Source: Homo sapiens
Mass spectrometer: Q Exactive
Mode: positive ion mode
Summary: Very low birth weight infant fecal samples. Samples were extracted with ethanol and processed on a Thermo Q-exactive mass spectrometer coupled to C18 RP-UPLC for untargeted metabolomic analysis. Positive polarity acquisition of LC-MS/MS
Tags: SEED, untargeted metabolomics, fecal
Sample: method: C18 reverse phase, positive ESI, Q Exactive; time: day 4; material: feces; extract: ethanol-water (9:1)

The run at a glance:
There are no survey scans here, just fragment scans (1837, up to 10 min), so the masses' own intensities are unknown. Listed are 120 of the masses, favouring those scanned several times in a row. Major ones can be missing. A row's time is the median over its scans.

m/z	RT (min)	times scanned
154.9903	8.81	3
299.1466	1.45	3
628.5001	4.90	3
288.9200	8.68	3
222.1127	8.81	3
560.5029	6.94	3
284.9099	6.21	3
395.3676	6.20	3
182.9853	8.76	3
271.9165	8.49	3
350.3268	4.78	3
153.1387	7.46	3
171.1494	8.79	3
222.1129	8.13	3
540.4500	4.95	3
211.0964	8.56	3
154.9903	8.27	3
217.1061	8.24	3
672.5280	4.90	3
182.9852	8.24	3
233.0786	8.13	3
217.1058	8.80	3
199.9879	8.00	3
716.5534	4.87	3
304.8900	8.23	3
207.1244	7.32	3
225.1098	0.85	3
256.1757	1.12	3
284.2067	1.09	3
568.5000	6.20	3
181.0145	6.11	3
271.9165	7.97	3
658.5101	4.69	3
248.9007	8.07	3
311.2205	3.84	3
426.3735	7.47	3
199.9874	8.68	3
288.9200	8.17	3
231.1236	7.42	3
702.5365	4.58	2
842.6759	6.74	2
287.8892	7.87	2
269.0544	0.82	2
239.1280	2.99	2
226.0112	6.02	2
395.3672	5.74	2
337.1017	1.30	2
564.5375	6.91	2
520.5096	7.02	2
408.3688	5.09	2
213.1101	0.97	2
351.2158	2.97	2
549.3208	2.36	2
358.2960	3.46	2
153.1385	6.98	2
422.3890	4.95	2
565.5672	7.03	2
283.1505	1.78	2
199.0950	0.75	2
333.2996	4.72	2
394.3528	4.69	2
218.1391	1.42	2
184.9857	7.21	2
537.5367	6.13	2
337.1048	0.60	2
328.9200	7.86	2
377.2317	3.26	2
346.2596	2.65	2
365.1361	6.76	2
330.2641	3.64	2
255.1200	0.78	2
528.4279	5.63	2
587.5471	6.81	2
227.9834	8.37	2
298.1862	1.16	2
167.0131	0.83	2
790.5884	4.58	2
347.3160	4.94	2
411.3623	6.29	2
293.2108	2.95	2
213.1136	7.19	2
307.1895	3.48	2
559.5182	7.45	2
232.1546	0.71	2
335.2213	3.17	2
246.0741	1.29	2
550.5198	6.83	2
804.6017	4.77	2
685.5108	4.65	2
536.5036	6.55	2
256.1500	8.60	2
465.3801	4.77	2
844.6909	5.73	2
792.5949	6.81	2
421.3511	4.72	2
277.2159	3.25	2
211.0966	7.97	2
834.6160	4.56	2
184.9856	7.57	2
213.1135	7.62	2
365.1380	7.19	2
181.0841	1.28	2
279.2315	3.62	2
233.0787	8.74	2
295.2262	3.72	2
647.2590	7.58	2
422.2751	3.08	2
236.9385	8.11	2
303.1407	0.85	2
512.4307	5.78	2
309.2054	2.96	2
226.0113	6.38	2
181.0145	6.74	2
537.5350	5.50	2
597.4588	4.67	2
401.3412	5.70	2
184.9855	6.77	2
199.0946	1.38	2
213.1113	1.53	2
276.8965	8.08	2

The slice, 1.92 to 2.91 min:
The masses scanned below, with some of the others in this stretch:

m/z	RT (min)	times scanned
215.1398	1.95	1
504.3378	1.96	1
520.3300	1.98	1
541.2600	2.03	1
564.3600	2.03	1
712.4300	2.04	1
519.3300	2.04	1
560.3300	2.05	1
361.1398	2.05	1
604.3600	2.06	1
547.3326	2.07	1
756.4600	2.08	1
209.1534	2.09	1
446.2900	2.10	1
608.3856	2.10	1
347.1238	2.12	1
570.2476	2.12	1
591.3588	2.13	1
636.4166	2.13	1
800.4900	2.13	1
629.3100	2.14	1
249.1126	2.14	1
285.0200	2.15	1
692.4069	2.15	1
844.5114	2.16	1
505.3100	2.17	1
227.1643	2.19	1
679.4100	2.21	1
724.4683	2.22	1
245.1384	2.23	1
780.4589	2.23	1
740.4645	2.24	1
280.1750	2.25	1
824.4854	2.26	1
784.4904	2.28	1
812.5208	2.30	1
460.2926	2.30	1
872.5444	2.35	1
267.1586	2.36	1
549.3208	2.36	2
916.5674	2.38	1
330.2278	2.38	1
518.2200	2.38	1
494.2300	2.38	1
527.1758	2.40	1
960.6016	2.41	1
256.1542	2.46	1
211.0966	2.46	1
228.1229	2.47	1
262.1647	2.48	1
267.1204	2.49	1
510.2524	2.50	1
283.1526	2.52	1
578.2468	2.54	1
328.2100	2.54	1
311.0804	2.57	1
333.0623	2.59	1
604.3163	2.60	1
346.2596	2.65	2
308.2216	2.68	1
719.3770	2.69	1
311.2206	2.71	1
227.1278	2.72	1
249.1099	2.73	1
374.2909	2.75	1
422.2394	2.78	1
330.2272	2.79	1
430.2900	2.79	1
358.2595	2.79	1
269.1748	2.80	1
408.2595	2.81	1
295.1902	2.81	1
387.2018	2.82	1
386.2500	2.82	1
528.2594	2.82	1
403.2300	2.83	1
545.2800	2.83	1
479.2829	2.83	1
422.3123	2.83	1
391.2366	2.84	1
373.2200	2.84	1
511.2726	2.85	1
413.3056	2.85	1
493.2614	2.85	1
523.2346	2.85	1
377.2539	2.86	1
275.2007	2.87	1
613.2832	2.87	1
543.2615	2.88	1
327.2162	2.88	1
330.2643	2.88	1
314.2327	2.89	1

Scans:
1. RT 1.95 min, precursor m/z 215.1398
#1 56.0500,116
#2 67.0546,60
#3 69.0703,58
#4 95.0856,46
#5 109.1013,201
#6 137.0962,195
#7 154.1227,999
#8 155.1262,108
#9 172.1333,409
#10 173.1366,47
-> [M+H]+ of C10H18N2O3, probably Dethiobiotin, CC1NC(=O)NC1CCCCCC(=O)O. (p = 0.78).
Annotated peaks: 172.1333 = C9H18NO2+ (loss of HNCO) | 154.1227 = C9H16NO+ (loss of CH3NO2) | 137.0962 = C9H13O+ (loss of CH6N2O2) | 109.1013 = C8H13+ | 95.0856 = C7H11+ | 69.0703 = C5H9+ | 67.0546 = C5H7+ | 56.0500 = C3H6N+
Chance of each structure for C10H18N2O3 [M+H]+: 0.78 Dethiobiotin, CC1NC(=O)NC1CCCCCC(=O)O | 0.22 something else

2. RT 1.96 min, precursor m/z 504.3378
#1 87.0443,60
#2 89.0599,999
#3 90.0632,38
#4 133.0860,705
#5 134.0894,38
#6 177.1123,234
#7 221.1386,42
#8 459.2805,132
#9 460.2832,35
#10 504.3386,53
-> [M+NH4]+ of C22H46O11; best candidate, uncertain: CCOCCOCCOCCOCCOCCOCCOCCOCCOCCOCCO. (p = 0.64). Likely class: Organooxygen compounds.
Annotated peaks: 504.3386 = C22H50NO11+ precursor | 459.2805 = C20H43O11+ (loss of C2H7N) | 221.1386 = C10H21O5+ | 177.1123 = C8H17O4+ | 133.0860 = C6H13O3+ | 89.0599 = C4H9O2+ | 87.0443 = C4H7O2+
Chance of each structure for C22H46O11 [M+NH4]+: 0.64 CCOCCOCCOCCOCCOCCOCCOCCOCCOCCOCCO | 0.03 OCCOCCOCCOCCOCCCCOCCOCCOCCOCCOCCO | 0.33 something else

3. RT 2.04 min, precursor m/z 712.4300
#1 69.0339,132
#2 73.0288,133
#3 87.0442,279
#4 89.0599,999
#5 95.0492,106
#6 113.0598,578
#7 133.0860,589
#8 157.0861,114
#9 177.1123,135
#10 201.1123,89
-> Fragments with one fitting formula: 89.0599 C4H9O2+, 87.0442 C4H7O2+, 73.0288 C3H5O2+, 69.0339 C4H5O+. Often a marker: 89.0599 (polyethylene glycol unit); isomers are possible. Ranked ion formulas (unconfirmed): C37H62NO12+, score 0.10. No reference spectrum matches.

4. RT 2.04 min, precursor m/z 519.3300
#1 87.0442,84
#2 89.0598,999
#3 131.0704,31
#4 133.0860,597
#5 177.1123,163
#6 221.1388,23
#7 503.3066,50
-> Fragments with one fitting formula: 89.0598 C4H9O2+, 87.0442 C4H7O2+. Often a marker: 89.0598 (polyethylene glycol unit); isomers are possible. Ranked ion formulas (unconfirmed): C30H47O7+, score 0.34; C28H48NaO7+, score 0.26. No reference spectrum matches.

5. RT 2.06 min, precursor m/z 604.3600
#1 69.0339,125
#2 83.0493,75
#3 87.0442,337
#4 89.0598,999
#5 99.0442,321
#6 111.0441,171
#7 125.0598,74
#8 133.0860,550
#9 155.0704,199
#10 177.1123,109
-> Fragments with one fitting formula: 89.0598 C4H9O2+, 87.0442 C4H7O2+, 69.0339 C4H5O+. Often a marker: 89.0598 (polyethylene glycol unit); isomers are possible. Ranked ion formulas (unconfirmed): C30H55NO9P+, score 0.24. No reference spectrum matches.

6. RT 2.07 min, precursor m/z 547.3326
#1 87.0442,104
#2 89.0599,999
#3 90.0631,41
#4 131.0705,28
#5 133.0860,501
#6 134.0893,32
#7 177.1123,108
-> [M+H]+ of C24H50O13, probably dodecaethylene glycol, OCCOCCOCCOCCOCCOCCOCCOCCOCCOCCOCCOCCO. (p = 0.84).
Annotated peaks: 177.1123 = C8H17O4+ | 133.0860 = C6H13O3+ | 89.0599 = C4H9O2+ | 87.0442 = C4H7O2+
Chance of each structure for C24H50O13 [M+H]+: 0.84 dodecaethylene glycol, OCCOCCOCCOCCOCCOCCOCCOCCOCCOCCOCCOCCO | 0.16 something else

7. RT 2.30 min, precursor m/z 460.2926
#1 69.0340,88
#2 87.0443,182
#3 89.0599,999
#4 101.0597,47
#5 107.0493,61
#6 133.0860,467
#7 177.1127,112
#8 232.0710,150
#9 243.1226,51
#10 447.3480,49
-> Ion formula probably C20H46NO8S+. This spectrum alone may not be enough to confirm it. (p = 0.52).
Annotated peaks: 243.1226 = C12H19O5+ | 177.1127 = C8H17O4+ | 133.0860 = C6H13O3+ | 107.0493 = C7H7O+ | 101.0597 = C5H9O2+ | 89.0599 = C4H9O2+ | 87.0443 = C4H7O2+ | 69.0340 = C4H5O+
Chance of each structure for C20H42O8S [M+NH4]+: 0.25 CCCCCCCCCCCCOCCOCCOCCOCCOS(=O)(=O)O | 0.75 something else

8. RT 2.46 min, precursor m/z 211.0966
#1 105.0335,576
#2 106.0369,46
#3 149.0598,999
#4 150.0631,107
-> [M+H]+ of C11H14O4; a weak lead is 2-(2-Hydroxyethoxy)ethyl benzoate, O=C(OCCOCCO)c1ccccc1 or something close to it. (p = 0.52). Likely class: Benzene and substituted derivatives.
Annotated peaks: 149.0598 = C9H9O2+ (loss of C2H6O2) | 105.0335 = C7H5O+
Chance of each structure for C11H14O4 [M+H]+: 0.44 2-(2-Hydroxyethoxy)ethyl benzoate, O=C(OCCOCCO)c1ccccc1 | 0.56 something else

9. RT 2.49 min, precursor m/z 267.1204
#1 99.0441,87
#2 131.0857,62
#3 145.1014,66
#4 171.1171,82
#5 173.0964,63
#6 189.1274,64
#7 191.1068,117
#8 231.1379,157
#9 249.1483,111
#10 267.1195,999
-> Likely formula C12H20O5 ([M+Na]+, ion C12H20NaO5+). (p = 0.84).
Annotated peaks: 267.1195 = C12H20NaO5+ precursor | 191.1068 = C12H15O2+ | 173.0964 = C12H13O+ | 145.1014 = C11H13+ | 131.0857 = C10H11+ | 99.0441 = C5H7O2+

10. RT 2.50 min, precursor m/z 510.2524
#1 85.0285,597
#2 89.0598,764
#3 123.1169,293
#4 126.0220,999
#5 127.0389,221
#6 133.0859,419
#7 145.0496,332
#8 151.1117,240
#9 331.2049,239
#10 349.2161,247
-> Ion formula probably C26H40NO7S+. Another ion of the same compound would help confirm this. (p = 0.65).
Annotated peaks: 349.2161 = C24H29O2+ | 331.2049 = C24H27O+ | 151.1117 = C10H15O+ | 145.0496 = C6H9O4+ | 127.0389 = C6H7O3+ | 126.0220 = C2H8NO3S+ | 123.1169 = C9H15+ | 85.0285 = C4H5O2+

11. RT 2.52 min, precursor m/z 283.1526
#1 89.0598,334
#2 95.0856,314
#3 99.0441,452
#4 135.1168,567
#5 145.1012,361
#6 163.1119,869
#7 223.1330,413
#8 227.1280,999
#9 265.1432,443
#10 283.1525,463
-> Likely formula C15H22O5 ([M+H]+, ion C15H23O5+). (p = 0.80).
Annotated peaks: 283.1525 = C15H23O5+ precursor | 265.1432 = C15H21O4+ (loss of H2O) | 227.1280 = C12H19O4+ (loss of C3H4O) | 223.1330 = C13H19O3+ (loss of C2H4O2) | 163.1119 = C11H15O+ | 145.1012 = C11H13+ | 135.1168 = C10H15+ | 99.0441 = C5H7O2+ | 95.0856 = C7H11+ | 89.0598 = C4H9O2+
Chance of each structure for C15H22O5 [M+H]+: 0.32 artemisinin, CC1CCC2C(C)C(=O)OC3OC4(C)CCC1C32OO4 | 0.08 (3-acetyloxy-5-hydroxy-7-methyl-1-adamantyl) acetate, CC(=O)OC12CC3(C)CC(O)(C1)CC(OC(C)=O)(C3)C2 | 0.04 ethyl 8-(3-hydroxy-5-oxocyclopenten-1-yl)-2-oxooctanoate, CCOC(=O)C(=O)CCCCCCC1=CC(O)CC1=O | 0.04 O=C(CCC1CO1)C1CCCCC1C(=O)OCC1CO1 | 0.52 something else

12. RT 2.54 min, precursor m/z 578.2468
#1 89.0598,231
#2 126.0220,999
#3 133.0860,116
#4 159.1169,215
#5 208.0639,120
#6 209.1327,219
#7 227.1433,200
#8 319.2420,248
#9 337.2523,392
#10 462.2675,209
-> [M+H-H2O]+ of C26H45NO10S2; a weak lead is 3-Sulfocholyltaurine, CC(CCC(=O)NCCS(=O)(=O)O)C1CCC2C3C(O)CC4CC(OS(=O)(=O)O)CCC4(C)C3CC(O)C12C or something close to it. (p = 0.52). Likely class: Steroids and steroid derivatives.
Annotated peaks: 462.2675 = C22H40NO9+ | 337.2523 = C24H33O+ | 319.2420 = C24H31+ | 227.1433 = C16H19O+ | 209.1327 = C16H17+ | 208.0639 = C7H14NO4S+ | 159.1169 = C12H15+ | 133.0860 = C6H13O3+ | 126.0220 = C2H8NO3S+ | 89.0598 = C4H9O2+
Chance of each structure: 0.20 3-Sulfocholyltaurine, CC(CCC(=O)NCCS(=O)(=O)O)C1CCC2C3C(O)CC4CC(OS(=O)(=O)O)CCC4(C)C3CC(O)C12C as [M+H-H2O]+ | 0.07 CC(CCC(=O)NCCS(=O)(=O)O)C1CCC2C3C(OS(=O)(=O)O)CC4CC(O)CCC4(C)C3CC(O)C12C as [M+H-H2O]+ | 0.06 CC(CCC(=O)NCCS(=O)(=O)O)C1CCC2C3C(O)C=C4CC(OS(=O)(=O)O)CCC4(C)C3CCC12C as [M+H]+ | 0.67 something else

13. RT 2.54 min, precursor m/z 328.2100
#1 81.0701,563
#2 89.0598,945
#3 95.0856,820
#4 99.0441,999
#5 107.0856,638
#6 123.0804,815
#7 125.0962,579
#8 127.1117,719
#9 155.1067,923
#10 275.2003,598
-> Ion formula probably C17H30NO5+. This scan alone may not settle the call. (p = 0.80).
Annotated peaks: 155.1067 = C9H15O2+ | 127.1117 = C8H15O+ | 125.0962 = C8H13O+ | 123.0804 = C8H11O+ | 107.0856 = C8H11+ | 99.0441 = C5H7O2+ | 95.0856 = C7H11+ | 81.0701 = C6H9+

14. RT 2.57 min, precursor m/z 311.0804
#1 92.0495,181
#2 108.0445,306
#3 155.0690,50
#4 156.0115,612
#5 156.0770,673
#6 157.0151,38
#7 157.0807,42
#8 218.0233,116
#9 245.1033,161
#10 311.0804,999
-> C12H14N4O4S, seen as [M+H]+. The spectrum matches Sulfadimethoxine, COc1cc(NS(=O)(=O)c2ccc(N)cc2)nc(OC)n1 (MSI level 2). Ambiguous: Sulfadoxine (COc1ncnc(NS(=O)(=O)c2ccc(N)cc2)c1OC) fits too.
Annotated peaks: 311.0804 = C12H15N4O4S+ precursor | 245.1033 = C12H13N4O2+ (loss of H2O2S) | 218.0233 = C6H8N3O4S+ (loss of C6H7N) | 156.0770 = C6H10N3O2+ | 156.0115 = C6H6NO2S+ | 108.0445 = C6H6NO+ | 92.0495 = C6H6N+

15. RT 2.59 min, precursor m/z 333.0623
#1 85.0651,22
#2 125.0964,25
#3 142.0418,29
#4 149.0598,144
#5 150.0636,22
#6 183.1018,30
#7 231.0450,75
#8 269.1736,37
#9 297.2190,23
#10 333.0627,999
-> Comes out with scan 14, and the two masses fit one molecule, C12H14N4O4S, as [M+H]+ there and [M+Na]+ here. [M+Na]+ of C12H14N4O4S; probably Sulfadimethoxine, COc1cc(NS(=O)(=O)c2ccc(N)cc2)nc(OC)n1 or a near isomer. Another ion of the same compound would help confirm this. (p = 0.77).
Annotated peaks: 333.0627 = C12H14N4NaO4S+ precursor | 183.1018 = C11H14NNa+• | 149.0598 = C9H9O2+ | 142.0418 = C3H9N3NaS+ | 125.0964 = C8H13O+ | 85.0651 = C5H9O+

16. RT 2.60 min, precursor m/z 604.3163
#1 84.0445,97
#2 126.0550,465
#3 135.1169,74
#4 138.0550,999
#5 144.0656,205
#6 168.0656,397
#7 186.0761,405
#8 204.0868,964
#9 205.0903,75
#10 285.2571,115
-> Fragments with one fitting formula: 144.0656 C6H10NO3+, 135.1169 C10H15+, 84.0445 C4H6NO+. Ranked ion formulas (unconfirmed): C29H50NO10S+, score 0.17. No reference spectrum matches.

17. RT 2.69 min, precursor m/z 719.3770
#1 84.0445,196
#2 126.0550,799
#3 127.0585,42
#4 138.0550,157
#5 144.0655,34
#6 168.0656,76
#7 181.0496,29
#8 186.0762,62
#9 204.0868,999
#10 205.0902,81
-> Ion formula probably C34H59N2O12S+. (p = 0.50).
Annotated peaks: 204.0868 = C8H14NO5+ | 186.0762 = C8H12NO4+ | 168.0656 = C8H10NO3+ | 138.0550 = C7H8NO2+ | 126.0550 = C6H8NO2+ | 84.0445 = C4H6NO+

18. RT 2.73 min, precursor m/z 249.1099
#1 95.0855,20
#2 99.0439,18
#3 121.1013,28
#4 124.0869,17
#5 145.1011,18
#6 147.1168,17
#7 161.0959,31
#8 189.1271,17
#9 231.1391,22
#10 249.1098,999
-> Likely formula C12H18O4 ([M+Na]+, ion C12H18NaO4+). (p = 0.74).
Annotated peaks: 249.1098 = C12H18NaO4+ precursor | 161.0959 = C11H13O+ | 147.1168 = C11H15+ | 145.1011 = C11H13+ | 121.1013 = C9H13+ | 99.0439 = C5H7O2+ | 95.0855 = C7H11+

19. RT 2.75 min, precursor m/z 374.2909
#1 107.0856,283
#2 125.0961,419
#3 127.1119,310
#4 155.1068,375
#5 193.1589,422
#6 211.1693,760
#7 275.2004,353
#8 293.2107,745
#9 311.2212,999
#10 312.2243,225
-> Likely formula C20H36O5 ([M+NH4]+, ion C20H40NO5+). This scan alone may not settle the call. (p = 0.83).
Annotated peaks: 311.2212 = C18H31O4+ | 293.2107 = C18H29O3+ | 275.2004 = C18H27O2+ | 211.1693 = C13H23O2+ | 193.1589 = C13H21O+ | 155.1068 = C9H15O2+ | 127.1119 = C8H15O+ | 125.0961 = C8H13O+ | 107.0856 = C8H11+

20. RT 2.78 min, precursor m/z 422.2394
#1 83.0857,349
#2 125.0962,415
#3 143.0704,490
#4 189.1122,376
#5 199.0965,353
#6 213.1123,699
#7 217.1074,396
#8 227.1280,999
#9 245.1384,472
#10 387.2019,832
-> Ion formula probably C19H36NO9+.
Annotated peaks: 387.2019 = C19H31O8+ (loss of H2O + NH3) | 245.1384 = C12H21O5+ | 227.1280 = C12H19O4+ | 217.1074 = C10H17O5+ | 213.1123 = C11H17O4+ | 199.0965 = C10H15O4+ | 189.1122 = C9H17O4+ | 143.0704 = C7H11O3+ | 125.0962 = C8H13O+ | 83.0857 = C6H11+

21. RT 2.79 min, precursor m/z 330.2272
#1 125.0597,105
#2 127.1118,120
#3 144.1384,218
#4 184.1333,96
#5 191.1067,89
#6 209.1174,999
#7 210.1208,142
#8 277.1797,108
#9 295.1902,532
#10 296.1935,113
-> Composition C17H32NO5+; not identified further. Some main peaks are unassigned, so the spectrum may be mixed.

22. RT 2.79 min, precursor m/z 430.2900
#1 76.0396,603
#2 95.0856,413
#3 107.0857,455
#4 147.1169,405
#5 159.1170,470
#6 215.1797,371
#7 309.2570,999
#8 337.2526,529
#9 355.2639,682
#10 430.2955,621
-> Fragments with one fitting formula: 159.1170 C12H15+, 147.1169 C11H15+, 107.0857 C8H11+, 95.0856 C7H11+, 76.0396 C2H6NO2+. No formula scored well. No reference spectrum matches.

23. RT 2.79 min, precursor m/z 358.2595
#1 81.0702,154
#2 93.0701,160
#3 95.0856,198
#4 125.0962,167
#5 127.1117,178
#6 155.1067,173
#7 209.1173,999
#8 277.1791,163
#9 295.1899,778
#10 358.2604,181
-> Likely formula C19H32O5 ([M+NH4]+, ion C19H36NO5+). This scan alone may not settle the call. (p = 0.80).
Annotated peaks: 358.2604 = C19H36NO5+ precursor | 295.1899 = C17H27O4+ | 277.1791 = C17H25O3+ | 155.1067 = C9H15O2+ | 127.1117 = C8H15O+ | 125.0962 = C8H13O+ | 95.0856 = C7H11+ | 93.0701 = C7H9+ | 81.0702 = C6H9+

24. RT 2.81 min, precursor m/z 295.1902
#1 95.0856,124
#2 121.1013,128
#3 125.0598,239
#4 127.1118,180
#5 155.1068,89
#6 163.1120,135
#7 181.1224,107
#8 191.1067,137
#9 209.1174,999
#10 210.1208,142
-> Likely formula C17H26O4 ([M+H]+, ion C17H27O4+). (p = 0.88).
Annotated peaks: 209.1174 = C12H17O3+ (loss of C5H10O) | 191.1067 = C12H15O2+ | 181.1224 = C11H17O2+ | 163.1120 = C11H15O+ | 155.1068 = C9H15O2+ | 127.1118 = C8H15O+ | 125.0598 = C7H9O2+ | 121.1013 = C9H13+ | 95.0856 = C7H11+

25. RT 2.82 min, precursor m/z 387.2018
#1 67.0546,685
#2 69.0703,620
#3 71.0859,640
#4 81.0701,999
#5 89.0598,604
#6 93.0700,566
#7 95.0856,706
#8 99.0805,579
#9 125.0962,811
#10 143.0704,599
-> Ion formula probably C19H31O8+. (p = 0.53).
Annotated peaks: 143.0704 = C7H11O3+ | 125.0962 = C8H13O+ | 99.0805 = C6H11O+ | 95.0856 = C7H11+ | 93.0700 = C7H9+ | 89.0598 = C4H9O2+ | 81.0701 = C6H9+ | 71.0859 = C5H11+ | 69.0703 = C5H9+ | 67.0546 = C5H7+

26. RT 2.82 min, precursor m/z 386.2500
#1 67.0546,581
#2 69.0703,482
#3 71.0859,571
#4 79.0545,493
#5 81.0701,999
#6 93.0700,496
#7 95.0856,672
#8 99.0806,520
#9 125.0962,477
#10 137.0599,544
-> Fragments with one fitting formula: 95.0856 C7H11+, 93.0700 C7H9+, 81.0701 C6H9+, 79.0545 C6H7+, 71.0859 C5H11+, 69.0703 C5H9+, 67.0546 C5H7+. No formula scored well. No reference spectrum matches.

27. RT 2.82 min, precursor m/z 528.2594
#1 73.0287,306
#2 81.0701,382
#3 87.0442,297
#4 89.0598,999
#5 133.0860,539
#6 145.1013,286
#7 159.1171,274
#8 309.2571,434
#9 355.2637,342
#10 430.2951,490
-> Ion formula probably C26H42NO8S+. Another ion of the same compound would help confirm this. (p = 0.67).
Annotated peaks: 430.2951 = C26H40NO4+ (loss of H2O4S) | 355.2637 = C24H35O2+ | 309.2571 = C23H33+ | 159.1171 = C12H15+ | 145.1013 = C11H13+ | 133.0860 = C6H13O3+ | 89.0598 = C4H9O2+ | 87.0442 = C4H7O2+ | 81.0701 = C6H9+ | 73.0287 = C3H5O2+

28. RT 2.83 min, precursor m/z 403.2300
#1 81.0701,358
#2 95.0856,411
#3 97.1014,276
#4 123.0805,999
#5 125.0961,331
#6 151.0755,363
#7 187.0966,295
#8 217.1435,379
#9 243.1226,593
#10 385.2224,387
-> Fragments with one fitting formula: 97.1014 C7H13+, 95.0856 C7H11+, 81.0701 C6H9+. No formula scored well. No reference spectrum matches.

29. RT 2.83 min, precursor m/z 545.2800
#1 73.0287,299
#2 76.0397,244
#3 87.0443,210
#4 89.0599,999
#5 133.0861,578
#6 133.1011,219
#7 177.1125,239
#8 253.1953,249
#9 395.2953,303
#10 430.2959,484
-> Ion formula probably C23H45O14+. This spectrum alone may not be enough to confirm it. (p = 0.51).
Annotated peaks: 253.1953 = C19H25+ | 177.1125 = C8H17O4+ | 133.1011 = C10H13+ | 133.0861 = C6H13O3+ | 89.0599 = C4H9O2+ | 87.0443 = C4H7O2+ | 73.0287 = C3H5O2+
Chance of each structure for C23H44O14 [M+H]+: 0.28 COC(=O)COCCOCCOCCOCCOCCOCCOCCOCCOCCOCC(=O)O | 0.72 something else

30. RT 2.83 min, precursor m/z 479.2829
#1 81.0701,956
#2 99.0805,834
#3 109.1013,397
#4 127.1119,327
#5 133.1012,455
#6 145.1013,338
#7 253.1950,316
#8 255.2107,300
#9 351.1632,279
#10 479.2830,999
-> Ion formula probably C27H43O5S+. (p = 0.56).
Annotated peaks: 479.2830 = C27H43O5S+ precursor | 351.1632 = C19H27O4S+ | 255.2107 = C19H27+ | 253.1950 = C19H25+ | 145.1013 = C11H13+ | 133.1012 = C10H13+ | 127.1119 = C8H15O+ | 109.1013 = C8H13+ | 99.0805 = C6H11O+ | 81.0701 = C6H9+

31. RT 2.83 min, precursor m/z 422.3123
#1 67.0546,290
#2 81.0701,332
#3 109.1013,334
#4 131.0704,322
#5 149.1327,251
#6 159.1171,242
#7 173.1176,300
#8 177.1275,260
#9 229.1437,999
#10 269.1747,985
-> Probably MG 18:1;O3, C21H40O7, as [M+NH4]+. (p = 0.73).
Annotated peaks: 229.1437 = C12H21O4+ | 177.1275 = C12H17O+ | 173.1176 = C9H17O3+ | 159.1171 = C12H15+ | 149.1327 = C11H17+ | 131.0704 = C6H11O3+ | 109.1013 = C8H13+ | 81.0701 = C6H9+ | 67.0546 = C5H7+

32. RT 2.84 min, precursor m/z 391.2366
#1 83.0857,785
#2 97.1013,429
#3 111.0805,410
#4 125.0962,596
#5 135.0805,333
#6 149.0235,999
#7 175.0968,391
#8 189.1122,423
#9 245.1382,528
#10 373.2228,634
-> Fragments with one fitting formula: 97.1013 C7H13+, 83.0857 C6H11+. No formula scored well. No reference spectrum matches.

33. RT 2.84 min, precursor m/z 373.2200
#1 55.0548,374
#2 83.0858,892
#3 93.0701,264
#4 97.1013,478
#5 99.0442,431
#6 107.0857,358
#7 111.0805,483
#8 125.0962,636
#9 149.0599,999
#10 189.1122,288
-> Ion formula probably C19H33O7+. (p = 0.88).
Annotated peaks: 189.1122 = C9H17O4+ | 149.0599 = C9H9O2+ | 125.0962 = C8H13O+ | 111.0805 = C7H11O+ | 107.0857 = C8H11+ | 99.0442 = C5H7O2+ | 97.1013 = C7H13+ | 93.0701 = C7H9+ | 83.0858 = C6H11+ | 55.0548 = C4H7+

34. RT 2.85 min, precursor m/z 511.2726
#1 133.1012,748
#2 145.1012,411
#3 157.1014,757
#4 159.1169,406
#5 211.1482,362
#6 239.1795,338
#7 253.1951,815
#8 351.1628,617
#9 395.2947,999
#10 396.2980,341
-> Likely formula C27H42O7S ([M+H]+, ion C27H43O7S+). (p = 0.75).
Annotated peaks: 351.1628 = C19H27O4S+ | 253.1951 = C19H25+ | 239.1795 = C18H23+ | 211.1482 = C16H19+ | 159.1169 = C12H15+ | 157.1014 = C12H13+ | 145.1012 = C11H13+ | 133.1012 = C10H13+

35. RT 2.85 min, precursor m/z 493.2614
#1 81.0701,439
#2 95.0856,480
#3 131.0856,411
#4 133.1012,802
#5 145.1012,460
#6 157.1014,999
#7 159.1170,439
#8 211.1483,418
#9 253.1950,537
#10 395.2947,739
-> Appears at about the same time as scan 34, and together they fit one molecule, C27H42O7S, as [M+H]+ there and [M+H-H2O]+ here. From this scan alone: Fragments with one fitting formula: 159.1170 C12H15+, 157.1014 C12H13+, 145.1012 C11H13+, 133.1012 C10H13+, 131.0856 C10H11+, 95.0856 C7H11+, 81.0701 C6H9+. Ranked ion formulas (unconfirmed): C27H41O6S+, score 0.38. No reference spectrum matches.

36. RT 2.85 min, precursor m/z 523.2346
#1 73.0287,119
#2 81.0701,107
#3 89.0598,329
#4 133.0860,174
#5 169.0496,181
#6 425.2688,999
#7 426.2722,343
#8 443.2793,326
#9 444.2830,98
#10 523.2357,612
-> Precursor loses SO3 to 443.2793. Fragments with one fitting formula: 89.0598 C4H9O2+, 81.0701 C6H9+, 73.0287 C3H5O2+. Often a marker: 89.0598 (polyethylene glycol unit); isomers are possible. No formula scored well. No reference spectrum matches.

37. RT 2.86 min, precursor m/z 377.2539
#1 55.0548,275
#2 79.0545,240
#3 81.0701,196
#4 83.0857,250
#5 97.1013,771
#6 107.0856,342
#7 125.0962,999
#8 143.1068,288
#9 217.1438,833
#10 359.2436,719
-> Ion formula probably C19H37O7+.
Annotated peaks: 359.2436 = C19H35O6+ (loss of H2O) | 217.1438 = C11H21O4+ | 143.1068 = C8H15O2+ | 125.0962 = C8H13O+ | 107.0856 = C8H11+ | 97.1013 = C7H13+ | 83.0857 = C6H11+ | 81.0701 = C6H9+ | 79.0545 = C6H7+ | 55.0548 = C4H7+

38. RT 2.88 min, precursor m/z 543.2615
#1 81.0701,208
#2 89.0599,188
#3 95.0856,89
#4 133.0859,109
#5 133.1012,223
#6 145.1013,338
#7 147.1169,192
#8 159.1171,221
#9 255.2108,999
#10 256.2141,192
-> Ion formula probably C27H43O9S+. (p = 0.50).
Annotated peaks: 255.2108 = C19H27+ | 159.1171 = C12H15+ | 147.1169 = C11H15+ | 145.1013 = C11H13+ | 133.1012 = C10H13+ | 133.0859 = C6H13O3+ | 95.0856 = C7H11+ | 89.0599 = C4H9O2+ | 81.0701 = C6H9+

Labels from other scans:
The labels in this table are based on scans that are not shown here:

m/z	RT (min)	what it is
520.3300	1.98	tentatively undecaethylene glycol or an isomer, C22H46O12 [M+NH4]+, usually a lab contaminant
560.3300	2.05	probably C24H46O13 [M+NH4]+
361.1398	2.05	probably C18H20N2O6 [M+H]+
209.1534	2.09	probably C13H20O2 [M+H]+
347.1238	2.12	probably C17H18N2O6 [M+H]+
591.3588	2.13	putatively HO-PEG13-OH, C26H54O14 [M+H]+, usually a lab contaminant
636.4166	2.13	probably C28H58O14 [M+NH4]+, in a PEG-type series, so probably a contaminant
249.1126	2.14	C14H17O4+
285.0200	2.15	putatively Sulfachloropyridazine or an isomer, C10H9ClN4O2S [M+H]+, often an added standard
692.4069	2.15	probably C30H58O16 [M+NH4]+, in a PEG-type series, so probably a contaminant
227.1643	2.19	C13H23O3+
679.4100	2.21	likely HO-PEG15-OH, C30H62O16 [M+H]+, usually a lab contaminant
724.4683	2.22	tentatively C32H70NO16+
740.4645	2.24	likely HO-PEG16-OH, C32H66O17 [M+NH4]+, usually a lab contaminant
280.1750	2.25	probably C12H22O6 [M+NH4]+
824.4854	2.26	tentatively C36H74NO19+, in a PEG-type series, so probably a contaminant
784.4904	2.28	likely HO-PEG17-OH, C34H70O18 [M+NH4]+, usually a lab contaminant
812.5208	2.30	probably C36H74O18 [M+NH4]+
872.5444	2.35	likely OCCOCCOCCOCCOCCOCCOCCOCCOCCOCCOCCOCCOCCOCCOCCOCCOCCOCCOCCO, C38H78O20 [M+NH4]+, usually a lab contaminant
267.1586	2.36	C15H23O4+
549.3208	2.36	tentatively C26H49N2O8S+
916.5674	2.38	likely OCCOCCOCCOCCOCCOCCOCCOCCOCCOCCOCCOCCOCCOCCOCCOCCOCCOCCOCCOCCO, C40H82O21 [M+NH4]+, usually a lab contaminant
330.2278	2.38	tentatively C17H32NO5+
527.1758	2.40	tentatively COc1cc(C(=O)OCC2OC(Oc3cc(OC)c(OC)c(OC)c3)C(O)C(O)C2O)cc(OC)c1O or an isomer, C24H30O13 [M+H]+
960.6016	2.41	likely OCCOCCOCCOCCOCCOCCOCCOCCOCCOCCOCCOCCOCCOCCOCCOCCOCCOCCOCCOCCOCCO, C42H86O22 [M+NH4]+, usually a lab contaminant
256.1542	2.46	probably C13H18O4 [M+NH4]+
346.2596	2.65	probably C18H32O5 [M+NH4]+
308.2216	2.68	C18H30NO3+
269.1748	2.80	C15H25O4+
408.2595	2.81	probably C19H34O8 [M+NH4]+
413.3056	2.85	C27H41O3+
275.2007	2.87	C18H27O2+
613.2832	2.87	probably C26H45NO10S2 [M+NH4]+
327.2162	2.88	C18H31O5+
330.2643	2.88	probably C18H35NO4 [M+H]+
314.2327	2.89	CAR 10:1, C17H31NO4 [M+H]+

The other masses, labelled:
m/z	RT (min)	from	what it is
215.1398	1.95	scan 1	likely Dethiobiotin, C10H18N2O3 [M+H]+
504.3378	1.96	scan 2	tentatively CCOCCOCCOCCOCCOCCOCCOCCOCCOCCOCCO, C22H46O11 [M+NH4]+, usually a lab contaminant
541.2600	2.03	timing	probably [M+K]+ of the molecule that gives 520.3300 (tentatively undecaethylene glycol or an isomer), usually a lab contaminant
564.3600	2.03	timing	probably [M+NH4]+ of the molecule that gives 547.3326 (likely dodecaethylene glycol), usually a lab contaminant
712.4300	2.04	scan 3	unlabelled
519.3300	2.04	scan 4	unlabelled
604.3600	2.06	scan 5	unlabelled
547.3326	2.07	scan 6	likely dodecaethylene glycol, C24H50O13 [M+H]+, usually a lab contaminant
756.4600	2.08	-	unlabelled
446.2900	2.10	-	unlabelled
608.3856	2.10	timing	probably [M+NH4]+ of the molecule that gives 591.3588 (putatively HO-PEG13-OH), usually a lab contaminant
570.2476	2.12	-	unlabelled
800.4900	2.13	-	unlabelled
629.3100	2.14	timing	probably [M+K]+ of the molecule that gives 591.3588 (putatively HO-PEG13-OH), usually a lab contaminant
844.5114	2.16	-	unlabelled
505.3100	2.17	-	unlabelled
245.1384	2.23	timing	probably [M+H-H2O]+ of the molecule that gives 280.1750 (C12H22O6)
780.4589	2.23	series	likely an ethoxylated polymer, in a series 44.026 Da apart in neutral mass
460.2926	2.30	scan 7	tentatively C20H46NO8S+
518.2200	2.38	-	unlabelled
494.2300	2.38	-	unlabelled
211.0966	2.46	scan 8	tentatively 2-(2-Hydroxyethoxy)ethyl benzoate or an isomer, C11H14O4 [M+H]+, usually a lab contaminant
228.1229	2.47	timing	probably [M+NH4]+ of the molecule that gives 211.0966 (tentatively 2-(2-Hydroxyethoxy)ethyl benzoate or an isomer), usually a lab contaminant
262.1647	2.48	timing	probably [M+NH4]+ of the molecule that gives 267.1204 (C12H20O5)
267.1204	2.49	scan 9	probably C12H20O5 [M+Na]+
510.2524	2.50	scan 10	tentatively C26H40NO7S+
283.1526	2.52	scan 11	probably C15H22O5 [M+H]+
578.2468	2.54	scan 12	tentatively 3-Sulfocholyltaurine or an isomer, C26H45NO10S2 [M+H-H2O]+
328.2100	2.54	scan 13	tentatively C17H30NO5+
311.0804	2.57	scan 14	putatively Sulfadimethoxine or an isomer, C12H14N4O4S [M+H]+, often an added standard
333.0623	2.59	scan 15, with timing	probably [M+Na]+ of the molecule that gives 311.0804 (putatively Sulfadimethoxine or an isomer), often an added standard
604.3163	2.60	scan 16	unlabelled
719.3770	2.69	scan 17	tentatively C34H59N2O12S+
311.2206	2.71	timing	probably [M+H-H2O]+ of the molecule that gives 346.2596 (C18H32O5)
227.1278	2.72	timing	probably [M+H]+ of the molecule that gives 249.1099 (C12H18O4)
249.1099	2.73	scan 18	probably C12H18O4 [M+Na]+
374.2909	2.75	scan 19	probably C20H36O5 [M+NH4]+
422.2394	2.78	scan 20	tentatively C19H36NO9+
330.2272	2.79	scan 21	probably C17H32NO5+ (the spectrum may be mixed)
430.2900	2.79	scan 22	unlabelled
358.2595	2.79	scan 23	probably C19H32O5 [M+NH4]+
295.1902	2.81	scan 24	probably C17H26O4 [M+H]+
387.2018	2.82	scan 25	tentatively C19H31O8+
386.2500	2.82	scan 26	unlabelled
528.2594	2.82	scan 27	tentatively C26H42NO8S+
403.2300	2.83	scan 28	unlabelled
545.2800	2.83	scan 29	tentatively C23H45O14+
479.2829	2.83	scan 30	tentatively C27H43O5S+
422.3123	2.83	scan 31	likely MG 18:1;O3, C21H40O7 [M+NH4]+
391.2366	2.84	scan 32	unlabelled
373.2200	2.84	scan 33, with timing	probably [M+H-H2O]+ of the molecule that gives 408.2595 (C19H34O8)
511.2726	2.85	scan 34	probably C27H42O7S [M+H]+
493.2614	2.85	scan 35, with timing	probably [M+H-H2O]+ of the molecule that gives 511.2726 (C27H42O7S)
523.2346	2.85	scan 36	unlabelled
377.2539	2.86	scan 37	tentatively C19H37O7+
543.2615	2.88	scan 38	tentatively C27H43O9S+

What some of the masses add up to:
- At 1.98 min, 2 masses probably come from one molecule, tentatively undecaethylene glycol or an isomer (C22H46O12), usually a lab contaminant: 520.3300 [M+NH4]+ and 541.2600 [M+K]+.
- At 2.07 min, 2 masses probably come from one molecule, likely dodecaethylene glycol (C24H50O13), usually a lab contaminant: 547.3326 [M+H]+ and 564.3600 [M+NH4]+.
- At 2.13 min, 3 masses probably come from one molecule, putatively HO-PEG13-OH (C26H54O14), usually a lab contaminant: 591.3588 [M+H]+, 608.3856 [M+NH4]+ and 629.3100 [M+K]+.
- At 2.25 min, 2 masses probably come from one molecule, C12H22O6: 280.1750 [M+NH4]+ and 245.1384 [M+H-H2O]+.
- At 2.46 min, 2 masses probably come from one molecule, tentatively 2-(2-Hydroxyethoxy)ethyl benzoate or an isomer (C11H14O4), usually a lab contaminant: 211.0966 [M+H]+ and 228.1229 [M+NH4]+.
- At 2.49 min, 2 masses probably come from one molecule, C12H20O5: 267.1204 [M+Na]+ and 262.1647 [M+NH4]+.
- At 2.57 min, 2 masses probably come from one molecule, putatively Sulfadimethoxine or an isomer (C12H14N4O4S), often an added standard: 311.0804 [M+H]+ and 333.0623 [M+Na]+.
- At 2.65 min, 2 masses probably come from one molecule, C18H32O5: 346.2596 [M+NH4]+ and 311.2206 [M+H-H2O]+.
- At 2.73 min, 2 masses probably come from one molecule, C12H18O4: 249.1099 [M+Na]+ and 227.1278 [M+H]+.
- At 2.81 min, 2 masses probably come from one molecule, C19H34O8: 408.2595 [M+NH4]+ and 373.2200 [M+H-H2O]+.
- At 2.85 min, 2 masses probably come from one molecule, C27H42O7S: 511.2726 [M+H]+ and 493.2614 [M+H-H2O]+.